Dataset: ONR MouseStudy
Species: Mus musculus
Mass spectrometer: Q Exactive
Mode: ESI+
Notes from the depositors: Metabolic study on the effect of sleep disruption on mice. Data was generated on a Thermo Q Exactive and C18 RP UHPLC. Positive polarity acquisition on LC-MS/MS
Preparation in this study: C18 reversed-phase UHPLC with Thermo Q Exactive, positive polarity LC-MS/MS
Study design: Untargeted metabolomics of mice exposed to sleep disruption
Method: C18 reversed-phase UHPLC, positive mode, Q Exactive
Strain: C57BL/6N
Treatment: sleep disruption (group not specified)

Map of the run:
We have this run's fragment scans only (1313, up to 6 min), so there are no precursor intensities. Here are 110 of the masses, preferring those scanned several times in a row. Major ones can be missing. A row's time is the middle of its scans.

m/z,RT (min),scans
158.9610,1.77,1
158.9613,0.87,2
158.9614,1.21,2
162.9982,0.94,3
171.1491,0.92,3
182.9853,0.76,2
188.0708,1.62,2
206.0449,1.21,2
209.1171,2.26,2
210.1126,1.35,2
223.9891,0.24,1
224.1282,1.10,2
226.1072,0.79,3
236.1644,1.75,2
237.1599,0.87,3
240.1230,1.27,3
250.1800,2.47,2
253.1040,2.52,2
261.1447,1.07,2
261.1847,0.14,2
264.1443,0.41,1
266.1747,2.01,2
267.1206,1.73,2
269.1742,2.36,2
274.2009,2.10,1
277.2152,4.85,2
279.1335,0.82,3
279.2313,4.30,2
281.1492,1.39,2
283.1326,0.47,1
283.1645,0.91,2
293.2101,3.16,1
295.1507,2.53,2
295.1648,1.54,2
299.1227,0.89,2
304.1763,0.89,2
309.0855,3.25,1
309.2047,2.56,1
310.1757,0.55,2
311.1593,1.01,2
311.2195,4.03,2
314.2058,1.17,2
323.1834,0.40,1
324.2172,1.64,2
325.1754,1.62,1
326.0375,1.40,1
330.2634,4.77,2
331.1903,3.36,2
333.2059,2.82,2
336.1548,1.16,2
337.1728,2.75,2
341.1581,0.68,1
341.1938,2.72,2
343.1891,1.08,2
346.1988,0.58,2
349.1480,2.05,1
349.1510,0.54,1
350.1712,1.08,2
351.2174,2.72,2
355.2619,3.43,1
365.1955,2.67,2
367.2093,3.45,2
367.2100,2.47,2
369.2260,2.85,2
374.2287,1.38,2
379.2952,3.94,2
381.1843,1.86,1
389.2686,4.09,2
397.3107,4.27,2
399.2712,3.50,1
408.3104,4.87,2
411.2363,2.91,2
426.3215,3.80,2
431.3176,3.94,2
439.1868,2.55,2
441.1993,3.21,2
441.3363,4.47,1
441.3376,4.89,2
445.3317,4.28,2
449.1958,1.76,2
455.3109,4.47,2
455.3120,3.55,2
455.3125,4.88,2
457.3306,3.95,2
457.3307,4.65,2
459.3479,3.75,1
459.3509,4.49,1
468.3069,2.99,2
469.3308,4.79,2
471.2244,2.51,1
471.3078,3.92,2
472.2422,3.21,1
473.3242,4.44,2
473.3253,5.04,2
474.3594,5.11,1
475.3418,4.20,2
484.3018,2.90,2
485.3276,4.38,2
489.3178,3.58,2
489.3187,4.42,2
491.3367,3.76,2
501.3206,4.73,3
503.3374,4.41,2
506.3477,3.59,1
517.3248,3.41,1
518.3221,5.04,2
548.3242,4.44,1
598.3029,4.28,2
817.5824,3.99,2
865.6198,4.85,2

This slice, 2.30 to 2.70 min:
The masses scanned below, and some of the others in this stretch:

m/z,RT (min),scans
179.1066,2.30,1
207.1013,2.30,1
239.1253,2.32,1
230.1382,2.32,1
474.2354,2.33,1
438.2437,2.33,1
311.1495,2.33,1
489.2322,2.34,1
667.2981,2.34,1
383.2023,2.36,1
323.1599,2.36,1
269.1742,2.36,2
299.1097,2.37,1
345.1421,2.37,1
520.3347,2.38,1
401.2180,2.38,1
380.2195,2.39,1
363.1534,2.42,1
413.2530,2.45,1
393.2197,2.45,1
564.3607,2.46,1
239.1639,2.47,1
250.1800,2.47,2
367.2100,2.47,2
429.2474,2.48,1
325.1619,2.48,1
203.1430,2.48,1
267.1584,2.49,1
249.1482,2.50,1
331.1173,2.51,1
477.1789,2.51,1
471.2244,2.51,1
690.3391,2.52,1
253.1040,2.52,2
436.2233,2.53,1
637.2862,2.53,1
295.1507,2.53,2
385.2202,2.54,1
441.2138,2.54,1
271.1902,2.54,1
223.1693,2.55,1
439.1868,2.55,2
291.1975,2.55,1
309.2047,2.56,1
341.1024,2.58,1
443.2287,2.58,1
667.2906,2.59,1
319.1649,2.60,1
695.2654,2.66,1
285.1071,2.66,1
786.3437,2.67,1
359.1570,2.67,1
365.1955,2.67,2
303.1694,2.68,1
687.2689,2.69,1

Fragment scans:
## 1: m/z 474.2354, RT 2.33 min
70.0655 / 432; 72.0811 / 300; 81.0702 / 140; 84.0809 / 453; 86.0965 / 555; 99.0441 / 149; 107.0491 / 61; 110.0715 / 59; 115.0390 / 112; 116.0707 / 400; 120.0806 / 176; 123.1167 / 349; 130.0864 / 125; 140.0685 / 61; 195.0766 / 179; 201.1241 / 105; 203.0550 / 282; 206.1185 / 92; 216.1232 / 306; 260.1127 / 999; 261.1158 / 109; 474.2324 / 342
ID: Fragments with one fitting formula: 123.1167 C9H15+, 120.0806 C8H10N+, 116.0707 C5H10NO2+, 115.0390 C5H7O3+, 86.0965 C5H12N+, 84.0809 C5H10N+, 81.0702 C6H9+, 72.0811 C4H10N+, 70.0655 C4H8N+.

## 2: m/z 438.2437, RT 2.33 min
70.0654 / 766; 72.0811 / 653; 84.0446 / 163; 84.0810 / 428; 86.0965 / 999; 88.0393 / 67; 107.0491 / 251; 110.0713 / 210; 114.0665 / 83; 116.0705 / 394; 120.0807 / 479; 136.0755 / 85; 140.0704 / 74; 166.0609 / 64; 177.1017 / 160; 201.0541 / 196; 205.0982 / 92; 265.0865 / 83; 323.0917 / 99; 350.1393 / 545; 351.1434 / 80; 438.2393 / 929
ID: Ranked ion formulas (unconfirmed): C18H36N3O9+ 0.84; C22H36N3O4S+ 0.09. Assuming C18H36N3O9+: assigned product ions: 205.0982 C11H13N2O2+, 201.0541 C12H9O3+, 177.1017 C10H13N2O+, 166.0609 C7H8N3O2+, 140.0704 C7H10NO2+, 136.0755 C8H10NO+, 120.0807 C8H10N+, 116.0705 C5H10NO2+, 114.0665 C4H8N3O+, 110.0713 C5H8N3+, 107.0491 C7H7O+, 88.0393 C3H6NO2+, 86.0965 C5H12N+, 84.0810 C5H10N+, 84.0446 C4H6NO+, 72.0811 C4H10N+, 70.0654 C4H8N+.

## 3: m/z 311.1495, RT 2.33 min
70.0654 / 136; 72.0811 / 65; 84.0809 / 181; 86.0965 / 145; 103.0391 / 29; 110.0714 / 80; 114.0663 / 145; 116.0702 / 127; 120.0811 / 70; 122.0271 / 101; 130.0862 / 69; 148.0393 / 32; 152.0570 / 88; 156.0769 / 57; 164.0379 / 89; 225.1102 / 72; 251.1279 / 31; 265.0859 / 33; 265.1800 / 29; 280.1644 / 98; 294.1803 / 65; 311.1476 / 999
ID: Ranked ion formulas (unconfirmed): C17H19N4O2+ 0.23. Precursor loses C2H4O2 to 251.1279. Fragments with one fitting formula: 120.0811 C8H10N+, 116.0702 C5H10NO2+, 103.0391 C4H7O3+, 86.0965 C5H12N+, 84.0809 C5H10N+, 72.0811 C4H10N+, 70.0654 C4H8N+.

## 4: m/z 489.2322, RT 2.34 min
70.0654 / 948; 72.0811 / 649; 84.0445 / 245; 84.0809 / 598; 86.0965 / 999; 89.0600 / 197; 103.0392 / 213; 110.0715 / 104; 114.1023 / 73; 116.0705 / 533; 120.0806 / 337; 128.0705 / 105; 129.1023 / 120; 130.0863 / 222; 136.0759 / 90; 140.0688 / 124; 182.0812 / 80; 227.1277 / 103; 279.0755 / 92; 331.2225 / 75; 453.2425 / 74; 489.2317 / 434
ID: Fragments with one fitting formula: 136.0759 C8H10NO+, 120.0806 C8H10N+, 116.0705 C5H10NO2+, 114.1023 C5H12N3+, 103.0392 C4H7O3+, 89.0600 C4H9O2+, 86.0965 C5H12N+, 84.0809 C5H10N+, 84.0445 C4H6NO+, 72.0811 C4H10N+, 70.0654 C4H8N+.

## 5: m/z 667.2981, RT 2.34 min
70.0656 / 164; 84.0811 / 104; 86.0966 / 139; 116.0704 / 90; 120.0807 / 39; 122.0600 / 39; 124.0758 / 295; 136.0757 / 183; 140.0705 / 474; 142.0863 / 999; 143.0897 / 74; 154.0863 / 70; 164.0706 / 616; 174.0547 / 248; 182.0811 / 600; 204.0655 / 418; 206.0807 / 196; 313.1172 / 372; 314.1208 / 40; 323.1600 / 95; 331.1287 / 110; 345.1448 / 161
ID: Ion formula probably C34H43N4O10+.
Annotated peaks: 70.0656 C4H8N+; 84.0811 C5H10N+; 86.0966 C5H12N+; 116.0704 C5H10NO2+; 124.0758 C7H10NO+; 136.0757 C8H10NO+; 140.0705 C7H10NO2+; 142.0863 C7H12NO2+; 154.0863 C8H12NO2+; 164.0706 C9H10NO2+; 174.0547 C10H8NO2+; 182.0811 C9H12NO3+; 204.0655 C11H10NO3+; 206.0807 C11H12NO3+; 313.1172 C17H17N2O4+; 323.1600 C16H23N2O5+; 331.1287 C17H19N2O5+; 345.1448 C18H21N2O5+

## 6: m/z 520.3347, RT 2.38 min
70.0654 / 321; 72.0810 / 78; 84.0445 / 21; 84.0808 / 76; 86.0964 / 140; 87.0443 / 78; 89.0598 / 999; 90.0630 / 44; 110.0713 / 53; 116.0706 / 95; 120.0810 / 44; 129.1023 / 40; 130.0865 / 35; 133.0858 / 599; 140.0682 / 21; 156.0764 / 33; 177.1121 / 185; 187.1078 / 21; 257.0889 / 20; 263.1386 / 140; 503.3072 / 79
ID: Ion formula C22H50NO12+; adduct and structure open.
Annotated peaks: 87.0443 C4H7O2+; 89.0598 C4H9O2+; 177.1121 C8H17O4+; 503.3072 C22H47O12+ (loss of NH3)

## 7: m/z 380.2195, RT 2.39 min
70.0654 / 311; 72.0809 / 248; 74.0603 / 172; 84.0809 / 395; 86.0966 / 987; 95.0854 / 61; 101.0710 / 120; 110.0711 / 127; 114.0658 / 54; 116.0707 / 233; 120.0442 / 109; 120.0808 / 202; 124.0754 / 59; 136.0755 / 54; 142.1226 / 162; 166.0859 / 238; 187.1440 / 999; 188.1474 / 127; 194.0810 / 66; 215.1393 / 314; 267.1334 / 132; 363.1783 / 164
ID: [M+H]+ of C19H29N3O5; a weak lead is Thr-Ile-Phe, CCC(C)C(NC(=O)C(N)C(C)O)C(=O)NC(Cc1ccccc1)C(=O)O or something close to it. Class: Polypeptides.
Annotated peaks: 70.0654 C4H8N+; 72.0809 C4H10N+; 74.0603 C3H8NO+; 84.0809 C5H10N+; 86.0966 C5H12N+; 95.0854 C7H11+; 101.0710 C4H9N2O+; 110.0711 C5H8N3+; 114.0658 C4H8N3O+; 116.0707 C5H10NO2+; 120.0442 C7H6NO+; 120.0808 C8H10N+; 124.0754 C7H10NO+; 136.0755 C8H10NO+; 142.1226 C8H16NO+; 166.0859 C9H12NO2+; 187.1440 C9H19N2O2+ (loss of C10H11NO3); 194.0810 C10H12NO3+ (loss of C9H18N2O2); 215.1393 C10H19N2O3+ (loss of C9H11NO2); 267.1334 C13H19N2O4+ (loss of C6H11NO)

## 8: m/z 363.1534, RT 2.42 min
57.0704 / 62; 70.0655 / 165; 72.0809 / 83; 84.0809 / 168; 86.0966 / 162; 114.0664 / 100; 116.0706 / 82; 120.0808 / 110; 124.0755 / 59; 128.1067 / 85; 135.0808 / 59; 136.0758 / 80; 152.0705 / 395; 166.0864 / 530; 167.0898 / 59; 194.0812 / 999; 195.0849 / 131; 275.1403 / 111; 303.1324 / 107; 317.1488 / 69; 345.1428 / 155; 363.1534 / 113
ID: Likely formula C18H22N2O6 ([M+H]+, ion C18H23N2O6+).
Annotated peaks: 57.0704 C4H9+; 70.0655 C4H8N+; 72.0809 C4H10N+; 84.0809 C5H10N+; 86.0966 C5H12N+; 116.0706 C5H10NO2+; 120.0808 C8H10N+; 124.0755 C7H10NO+; 128.1067 C7H14NO+; 135.0808 C9H11O+; 136.0758 C8H10NO+; 152.0705 C8H10NO2+; 166.0864 C9H12NO2+ (loss of C9H11NO4); 194.0812 C10H12NO3+ (loss of C8H11NO3); 275.1403 C15H19N2O3+ (loss of C3H4O3); 303.1324 C16H19N2O4+ (loss of C2H4O2); 317.1488 C17H21N2O4+ (loss of CH2O2); 345.1428 C18H21N2O5+ (loss of H2O); 363.1534 C18H23N2O6+ precursor

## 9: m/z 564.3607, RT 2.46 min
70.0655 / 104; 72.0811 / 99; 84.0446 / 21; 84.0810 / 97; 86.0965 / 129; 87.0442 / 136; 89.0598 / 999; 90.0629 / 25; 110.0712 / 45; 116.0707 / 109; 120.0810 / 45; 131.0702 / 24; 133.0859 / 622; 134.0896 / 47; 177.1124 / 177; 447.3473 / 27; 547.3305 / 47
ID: Ion formula C24H54NO13+; adduct and structure open. Class: Organooxygen compounds.
Annotated peaks: 87.0442 C4H7O2+; 89.0598 C4H9O2+; 177.1124 C8H17O4+; 547.3305 C24H51O13+ (loss of NH3)

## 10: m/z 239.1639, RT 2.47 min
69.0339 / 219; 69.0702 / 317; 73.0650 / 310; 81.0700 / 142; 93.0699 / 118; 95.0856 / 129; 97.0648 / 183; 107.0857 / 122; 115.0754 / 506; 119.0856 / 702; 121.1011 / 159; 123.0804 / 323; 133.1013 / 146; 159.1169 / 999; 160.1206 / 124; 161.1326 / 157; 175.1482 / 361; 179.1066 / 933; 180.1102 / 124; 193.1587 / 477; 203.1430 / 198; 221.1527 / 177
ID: Ion formula C14H23O3+; adduct and structure open.
Annotated peaks: 69.0339 C4H5O+ (loss of C10H18O2); 69.0702 C5H9+ (loss of C9H14O3); 73.0650 C4H9O+ (loss of C10H14O2); 81.0700 C6H9+ (loss of C8H14O3); 93.0699 C7H9+ (loss of C7H14O3); 95.0856 C7H11+ (loss of C7H12O3); 97.0648 C6H9O+ (loss of C8H14O2); 107.0857 C8H11+ (loss of C6H12O3); 115.0754 C6H11O2+ (loss of C8H12O); 119.0856 C9H11+ (loss of C5H12O3); 123.0804 C8H11O+ (loss of C6H12O2); 159.1169 C12H15+; 161.1326 C12H17+ (loss of C2H6O3); 175.1482 C13H19+ (loss of CH2O2 + H2O); 179.1066 C11H15O2+ (loss of C3H8O); 193.1587 C13H21O+ (loss of CH2O2); 203.1430 C14H19O+ (loss of 2 H2O); 221.1527 C14H21O2+ (loss of H2O)

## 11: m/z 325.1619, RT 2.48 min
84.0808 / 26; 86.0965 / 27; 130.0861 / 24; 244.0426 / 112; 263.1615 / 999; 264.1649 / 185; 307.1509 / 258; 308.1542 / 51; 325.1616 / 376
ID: Likely formula C15H26O6 ([M+Na]+, ion C15H26NaO6+).
Annotated peaks: 263.1615 C14H24NaO3+ (loss of CH2O3); 307.1509 C15H24NaO5+ (loss of H2O); 325.1616 C15H26NaO6+ precursor

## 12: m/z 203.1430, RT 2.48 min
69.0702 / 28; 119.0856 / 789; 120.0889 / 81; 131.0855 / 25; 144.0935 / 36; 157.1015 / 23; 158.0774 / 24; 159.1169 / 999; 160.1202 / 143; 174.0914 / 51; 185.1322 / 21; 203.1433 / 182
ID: Ion formula C14H19O+; adduct and structure open.
Annotated peaks: 119.0856 C9H11+ (loss of C5H8O); 159.1169 C12H15+ (loss of C2H4O); 203.1433 C14H19O+ precursor

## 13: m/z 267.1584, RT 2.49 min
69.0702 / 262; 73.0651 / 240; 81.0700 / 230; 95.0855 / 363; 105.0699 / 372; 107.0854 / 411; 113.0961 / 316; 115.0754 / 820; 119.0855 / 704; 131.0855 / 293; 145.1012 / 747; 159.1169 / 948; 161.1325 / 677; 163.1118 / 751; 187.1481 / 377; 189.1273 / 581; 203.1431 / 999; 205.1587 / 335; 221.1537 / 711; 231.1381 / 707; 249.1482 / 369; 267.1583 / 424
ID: Ion formula C15H23O4+; adduct and structure open.
Annotated peaks: 69.0702 C5H9+ (loss of C10H14O4); 73.0651 C4H9O+ (loss of C11H14O3); 81.0700 C6H9+ (loss of C9H14O4); 95.0855 C7H11+ (loss of C8H12O4); 105.0699 C8H9+ (loss of C7H14O4); 107.0854 C8H11+ (loss of C7H12O4); 113.0961 C7H13O+ (loss of C8H10O3); 115.0754 C6H11O2+ (loss of C9H12O2); 119.0855 C9H11+ (loss of C6H12O4); 131.0855 C10H11+ (loss of C5H12O4); 145.1012 C11H13+ (loss of C4H10O4); 159.1169 C12H15+ (loss of C3H8O4); 161.1325 C12H17+ (loss of C3H6O4); 163.1118 C11H15O+ (loss of C4H8O3); 187.1481 C14H19+ (loss of CH4O4); 189.1273 C13H17O+ (loss of C2H6O3); 203.1431 C14H19O+ (loss of CH2O2 + H2O); 205.1587 C14H21O+ (loss of CH2O3); 221.1537 C14H21O2+ (loss of CH2O2); 231.1381 C15H19O2+ (loss of 2 H2O); 249.1482 C15H21O3+ (loss of H2O); 267.1583 C15H23O4+ precursor

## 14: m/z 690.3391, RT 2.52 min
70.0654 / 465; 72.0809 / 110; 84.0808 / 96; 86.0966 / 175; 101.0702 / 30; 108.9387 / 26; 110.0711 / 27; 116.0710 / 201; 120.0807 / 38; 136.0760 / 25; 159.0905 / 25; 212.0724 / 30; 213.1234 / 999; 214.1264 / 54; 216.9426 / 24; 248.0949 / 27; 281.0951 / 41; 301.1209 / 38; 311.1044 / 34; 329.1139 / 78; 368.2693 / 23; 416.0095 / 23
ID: Ion formula C30H52N5O11S+; adduct and structure open.
Annotated peaks: 70.0654 C4H8N+; 72.0809 C4H10N+; 84.0808 C5H10N+; 86.0966 C5H12N+; 116.0710 C5H10NO2+; 213.1234 C10H17N2O3+

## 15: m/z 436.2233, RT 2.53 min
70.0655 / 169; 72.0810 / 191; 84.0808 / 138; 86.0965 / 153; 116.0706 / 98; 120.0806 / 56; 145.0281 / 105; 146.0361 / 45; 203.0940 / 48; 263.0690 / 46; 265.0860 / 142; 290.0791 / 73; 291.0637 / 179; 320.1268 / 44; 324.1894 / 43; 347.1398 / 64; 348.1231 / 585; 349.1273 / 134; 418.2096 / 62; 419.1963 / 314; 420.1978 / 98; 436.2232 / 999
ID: Likely formula C25H29N3O4 ([M+H]+, ion C25H30N3O4+).
Ranked candidates for C25H29N3O4 [M+H]+: Cadabicine, O=C1C=Cc2ccc(O)c(c2)Oc2ccc(cc2)C=CC(=O)NCCCNCCCCN1: 0.22; O=C1C=Cc2ccc(cc2)Oc2cc(ccc2O)C=CC(=O)NCCCNCCCCN1 (in silico): 0.06; other: 0.72
Annotated peaks: 70.0655 C4H8N+; 72.0810 C4H10N+; 84.0808 C5H10N+; 86.0965 C5H12N+; 116.0706 C5H10NO2+; 120.0806 C8H10N+; 145.0281 C9H5O2+; 265.0860 C17H13O3+ (loss of C8H17N3O); 320.1268 C20H18NO3+ (loss of C5H12N2O); 347.1398 C21H19N2O3+ (loss of C4H11NO); 348.1231 C21H18NO4+ (loss of C4H12N2); 419.1963 C25H27N2O4+ (loss of NH3); 436.2232 C25H30N3O4+ precursor

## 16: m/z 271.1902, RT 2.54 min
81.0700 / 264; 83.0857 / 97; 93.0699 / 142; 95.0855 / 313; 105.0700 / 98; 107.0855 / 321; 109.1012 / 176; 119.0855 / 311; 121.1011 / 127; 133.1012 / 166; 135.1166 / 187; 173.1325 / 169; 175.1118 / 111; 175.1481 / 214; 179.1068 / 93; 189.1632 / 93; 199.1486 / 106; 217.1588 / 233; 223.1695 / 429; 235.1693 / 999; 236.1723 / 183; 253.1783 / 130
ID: Likely formula C15H26O4 ([M+H]+, ion C15H27O4+).
Ranked candidates for C15H26O4 [M+H]+: CC1CCC2C(C)(C)CC(C)(CO)C2(O)C1C(=O)O: 0.05; CC1(CO)C(O)CCC2(C)C1CCCC21OCCO1: 0.05; other: 0.90
Annotated peaks: 81.0700 C6H9+ (loss of C9H18O4); 83.0857 C6H11+ (loss of C9H16O4); 93.0699 C7H9+ (loss of C8H18O4); 95.0855 C7H11+ (loss of C8H16O4); 105.0700 C8H9+; 107.0855 C8H11+ (loss of C7H16O4); 109.1012 C8H13+ (loss of C7H14O4); 119.0855 C9H11+; 135.1166 C10H15+ (loss of C5H12O4); 173.1325 C13H17+; 175.1118 C12H15O+; 175.1481 C13H19+; 189.1632 C14H21+; 199.1486 C15H19+; 217.1588 C15H21O+ (loss of 3 H2O); 223.1695 C14H23O2+ (loss of CH4O2); 235.1693 C15H23O2+ (loss of 2 H2O)

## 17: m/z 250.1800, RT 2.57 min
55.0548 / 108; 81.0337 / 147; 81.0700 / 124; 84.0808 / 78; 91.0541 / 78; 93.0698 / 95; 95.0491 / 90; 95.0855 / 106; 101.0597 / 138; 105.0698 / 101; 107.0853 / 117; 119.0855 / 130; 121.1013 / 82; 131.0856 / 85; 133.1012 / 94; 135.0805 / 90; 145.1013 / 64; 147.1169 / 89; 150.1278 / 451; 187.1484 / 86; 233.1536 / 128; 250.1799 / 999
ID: Likely formula C15H23NO2 ([M+H]+, ion C15H24NO2+).
Ranked candidates for C15H20O2 [M+NH4]+: C=C1C(=O)OC2CC3(C)CCCC(=C)C3CC12: 0.15; other: 0.85
Annotated peaks: 55.0548 C4H7+ (loss of C11H17NO2); 81.0337 C5H5O+ (loss of C10H19NO); 81.0700 C6H9+ (loss of C9H15NO2); 84.0808 C5H10N+ (loss of C10H14O2); 91.0541 C7H7+ (loss of C8H17NO2); 93.0698 C7H9+ (loss of C8H15NO2); 95.0491 C6H7O+ (loss of C9H17NO); 95.0855 C7H11+ (loss of C8H13NO2); 101.0597 C5H9O2+ (loss of C10H15N); 105.0698 C8H9+ (loss of C7H15NO2); 107.0853 C8H11+ (loss of C7H13NO2); 119.0855 C9H11+ (loss of C6H13NO2); 131.0856 C10H11+ (loss of C5H13NO2); 135.0805 C9H11O+ (loss of C6H13NO); 145.1013 C11H13+ (loss of C4H11NO2); 147.1169 C11H15+ (loss of C4H9NO2); 150.1278 C10H16N+ (loss of C5H8O2); 187.1484 C14H19+ (loss of CH5NO2); 233.1536 C15H21O2+ (loss of NH3); 250.1799 C15H24NO2+ precursor

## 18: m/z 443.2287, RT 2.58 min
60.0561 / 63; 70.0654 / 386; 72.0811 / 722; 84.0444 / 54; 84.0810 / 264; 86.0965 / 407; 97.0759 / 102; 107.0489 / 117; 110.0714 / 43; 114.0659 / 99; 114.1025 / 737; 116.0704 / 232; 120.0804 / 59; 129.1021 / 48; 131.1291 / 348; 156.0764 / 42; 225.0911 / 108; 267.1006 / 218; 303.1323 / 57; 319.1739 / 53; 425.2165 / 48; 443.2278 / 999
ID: Likely formula C23H30N4O5 ([M+H]+, ion C23H31N4O5+).
Annotated peaks: 70.0654 C4H8N+; 72.0811 C4H10N+; 84.0444 C4H6NO+; 84.0810 C5H10N+; 86.0965 C5H12N+; 97.0759 C5H9N2+; 107.0489 C7H7O+; 110.0714 C5H8N3+; 114.0659 C4H8N3O+; 114.1025 C5H12N3+; 116.0704 C5H10NO2+; 120.0804 C8H10N+; 129.1021 C6H13N2O+; 131.1291 C5H15N4+; 156.0764 C6H10N3O2+; 225.0911 C15H13O2+; 267.1006 C17H15O3+ (loss of C6H16N4O2); 303.1323 C16H19N2O4+ (loss of C7H12N2O); 425.2165 C23H29N4O4+ (loss of H2O); 443.2278 C23H31N4O5+ precursor

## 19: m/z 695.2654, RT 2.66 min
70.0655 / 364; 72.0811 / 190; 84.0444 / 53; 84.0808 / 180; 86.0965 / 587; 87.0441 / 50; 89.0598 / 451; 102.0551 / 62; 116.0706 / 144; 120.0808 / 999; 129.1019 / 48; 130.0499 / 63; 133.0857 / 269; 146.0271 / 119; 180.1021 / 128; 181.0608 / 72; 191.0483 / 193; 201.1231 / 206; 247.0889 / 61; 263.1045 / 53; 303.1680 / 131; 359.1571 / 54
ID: Ranked ion formulas (unconfirmed): C25H48N2O18P+ 0.52; C24H47N4O17S+ 0.47. Assuming C25H48N2O18P+: fragment formulas: 303.1680 C10H28N2O6P+, 263.1045 C11H20O5P+, 201.1231 C9H17N2O3+, 181.0608 C8H9N2O3+, 180.1021 C10H14NO2+, 130.0499 C5H8NO3+, 129.1019 C6H13N2O+, 120.0808 C8H10N+, 116.0706 C5H10NO2+, 102.0551 C4H8NO2+, 89.0598 C4H9O2+, 87.0441 C4H7O2+, 86.0965 C5H12N+, 84.0808 C5H10N+, 84.0444 C4H6NO+, 72.0811 C4H10N+, 70.0655 C4H8N+.

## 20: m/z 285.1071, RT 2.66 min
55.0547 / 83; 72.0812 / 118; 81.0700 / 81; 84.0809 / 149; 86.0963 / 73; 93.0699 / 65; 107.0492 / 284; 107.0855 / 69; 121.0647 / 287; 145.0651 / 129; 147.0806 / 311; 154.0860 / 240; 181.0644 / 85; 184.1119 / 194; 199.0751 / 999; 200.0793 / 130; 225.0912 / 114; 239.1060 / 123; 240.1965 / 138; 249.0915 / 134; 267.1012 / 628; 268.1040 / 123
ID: Fragments with one fitting formula: 107.0855 C8H11+, 93.0699 C7H9+, 86.0963 C5H12N+, 84.0809 C5H10N+, 81.0700 C6H9+, 72.0812 C4H10N+, 55.0547 C4H7+.

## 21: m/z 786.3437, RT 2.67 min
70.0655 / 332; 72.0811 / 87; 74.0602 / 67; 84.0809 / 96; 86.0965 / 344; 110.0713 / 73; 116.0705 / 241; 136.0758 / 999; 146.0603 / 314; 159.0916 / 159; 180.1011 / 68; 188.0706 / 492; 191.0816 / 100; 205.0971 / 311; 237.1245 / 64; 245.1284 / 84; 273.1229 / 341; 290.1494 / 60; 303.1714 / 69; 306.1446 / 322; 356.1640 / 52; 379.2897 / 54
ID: Fragments with one fitting formula: 159.0916 C10H11N2+, 116.0705 C5H10NO2+, 86.0965 C5H12N+, 84.0809 C5H10N+, 74.0602 C3H8NO+, 72.0811 C4H10N+, 70.0655 C4H8N+.

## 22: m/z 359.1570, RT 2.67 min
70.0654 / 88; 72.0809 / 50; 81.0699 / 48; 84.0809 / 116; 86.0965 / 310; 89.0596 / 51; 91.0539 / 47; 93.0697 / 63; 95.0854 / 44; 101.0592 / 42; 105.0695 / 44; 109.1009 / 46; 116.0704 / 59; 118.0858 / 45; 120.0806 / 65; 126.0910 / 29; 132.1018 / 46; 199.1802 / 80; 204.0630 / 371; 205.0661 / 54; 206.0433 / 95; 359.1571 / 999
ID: Likely formula C17H24N2O5 ([M+Na]+, ion C17H24N2NaO5+). This scan alone may not settle the call.
Annotated peaks: 70.0654 C4H8N+; 72.0809 C4H10N+; 81.0699 C6H9+; 84.0809 C5H10N+; 86.0965 C5H12N+; 91.0539 C7H7+; 93.0697 C7H9+; 95.0854 C7H11+; 101.0592 C5H9O2+; 105.0695 C8H9+; 109.1009 C8H13+; 116.0704 C5H10NO2+; 118.0858 C5H12NO2+; 120.0806 C8H10N+; 126.0910 C7H12NO+; 132.1018 C6H14NO2+; 204.0630 C9H11NNaO3+ (loss of C8H13NO2); 206.0433 C8H9NNaO4+ (loss of C9H15NO); 359.1571 C17H24N2NaO5+ precursor

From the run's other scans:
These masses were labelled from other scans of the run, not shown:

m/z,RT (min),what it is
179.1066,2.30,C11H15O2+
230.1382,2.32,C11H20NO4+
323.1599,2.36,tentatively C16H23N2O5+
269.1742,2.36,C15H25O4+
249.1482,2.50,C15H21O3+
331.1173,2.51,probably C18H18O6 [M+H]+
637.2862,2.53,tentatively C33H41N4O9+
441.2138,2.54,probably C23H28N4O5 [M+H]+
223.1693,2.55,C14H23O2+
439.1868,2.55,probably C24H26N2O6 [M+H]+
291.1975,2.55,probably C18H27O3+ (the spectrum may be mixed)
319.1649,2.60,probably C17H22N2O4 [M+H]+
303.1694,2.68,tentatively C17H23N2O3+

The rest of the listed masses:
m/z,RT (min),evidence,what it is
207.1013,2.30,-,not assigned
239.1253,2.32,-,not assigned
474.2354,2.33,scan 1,not assigned
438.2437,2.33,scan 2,not assigned
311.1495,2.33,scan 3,not assigned
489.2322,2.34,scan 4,not assigned
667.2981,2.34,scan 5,tentatively C34H43N4O10+
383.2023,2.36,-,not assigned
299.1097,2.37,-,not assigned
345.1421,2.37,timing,probably [M+H-H2O]+ of the molecule that gives 363.1534 (C18H22N2O6)
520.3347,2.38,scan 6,C22H50NO12+
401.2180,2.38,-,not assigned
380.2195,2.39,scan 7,"tentatively Thr-Ile-Phe or an isomer, C19H29N3O5 [M+H]+"
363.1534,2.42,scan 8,probably C18H22N2O6 [M+H]+
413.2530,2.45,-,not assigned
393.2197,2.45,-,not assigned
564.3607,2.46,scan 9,C24H54NO13+
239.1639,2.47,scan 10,C14H23O3+
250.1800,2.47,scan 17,probably C15H23NO2 [M+H]+
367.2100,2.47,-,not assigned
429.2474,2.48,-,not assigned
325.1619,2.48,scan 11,probably C15H26O6 [M+Na]+
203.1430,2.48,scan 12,C14H19O+
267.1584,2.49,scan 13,C15H23O4+
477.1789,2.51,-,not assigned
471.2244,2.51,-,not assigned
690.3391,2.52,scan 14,C30H52N5O11S+
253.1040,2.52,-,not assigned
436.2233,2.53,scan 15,probably C25H29N3O4 [M+H]+
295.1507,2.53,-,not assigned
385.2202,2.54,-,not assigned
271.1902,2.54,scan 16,probably C15H26O4 [M+H]+
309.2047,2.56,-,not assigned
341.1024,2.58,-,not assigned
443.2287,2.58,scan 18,probably C23H30N4O5 [M+H]+
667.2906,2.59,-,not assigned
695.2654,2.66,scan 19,not assigned
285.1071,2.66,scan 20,not assigned
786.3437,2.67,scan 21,not assigned
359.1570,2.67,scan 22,probably C17H24N2O5 [M+Na]+
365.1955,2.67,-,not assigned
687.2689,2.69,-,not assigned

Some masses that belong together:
- At 2.42 min, 2 masses probably come from one molecule, C18H22N2O6: 363.1534 [M+H]+ and 345.1421 [M+H-H2O]+.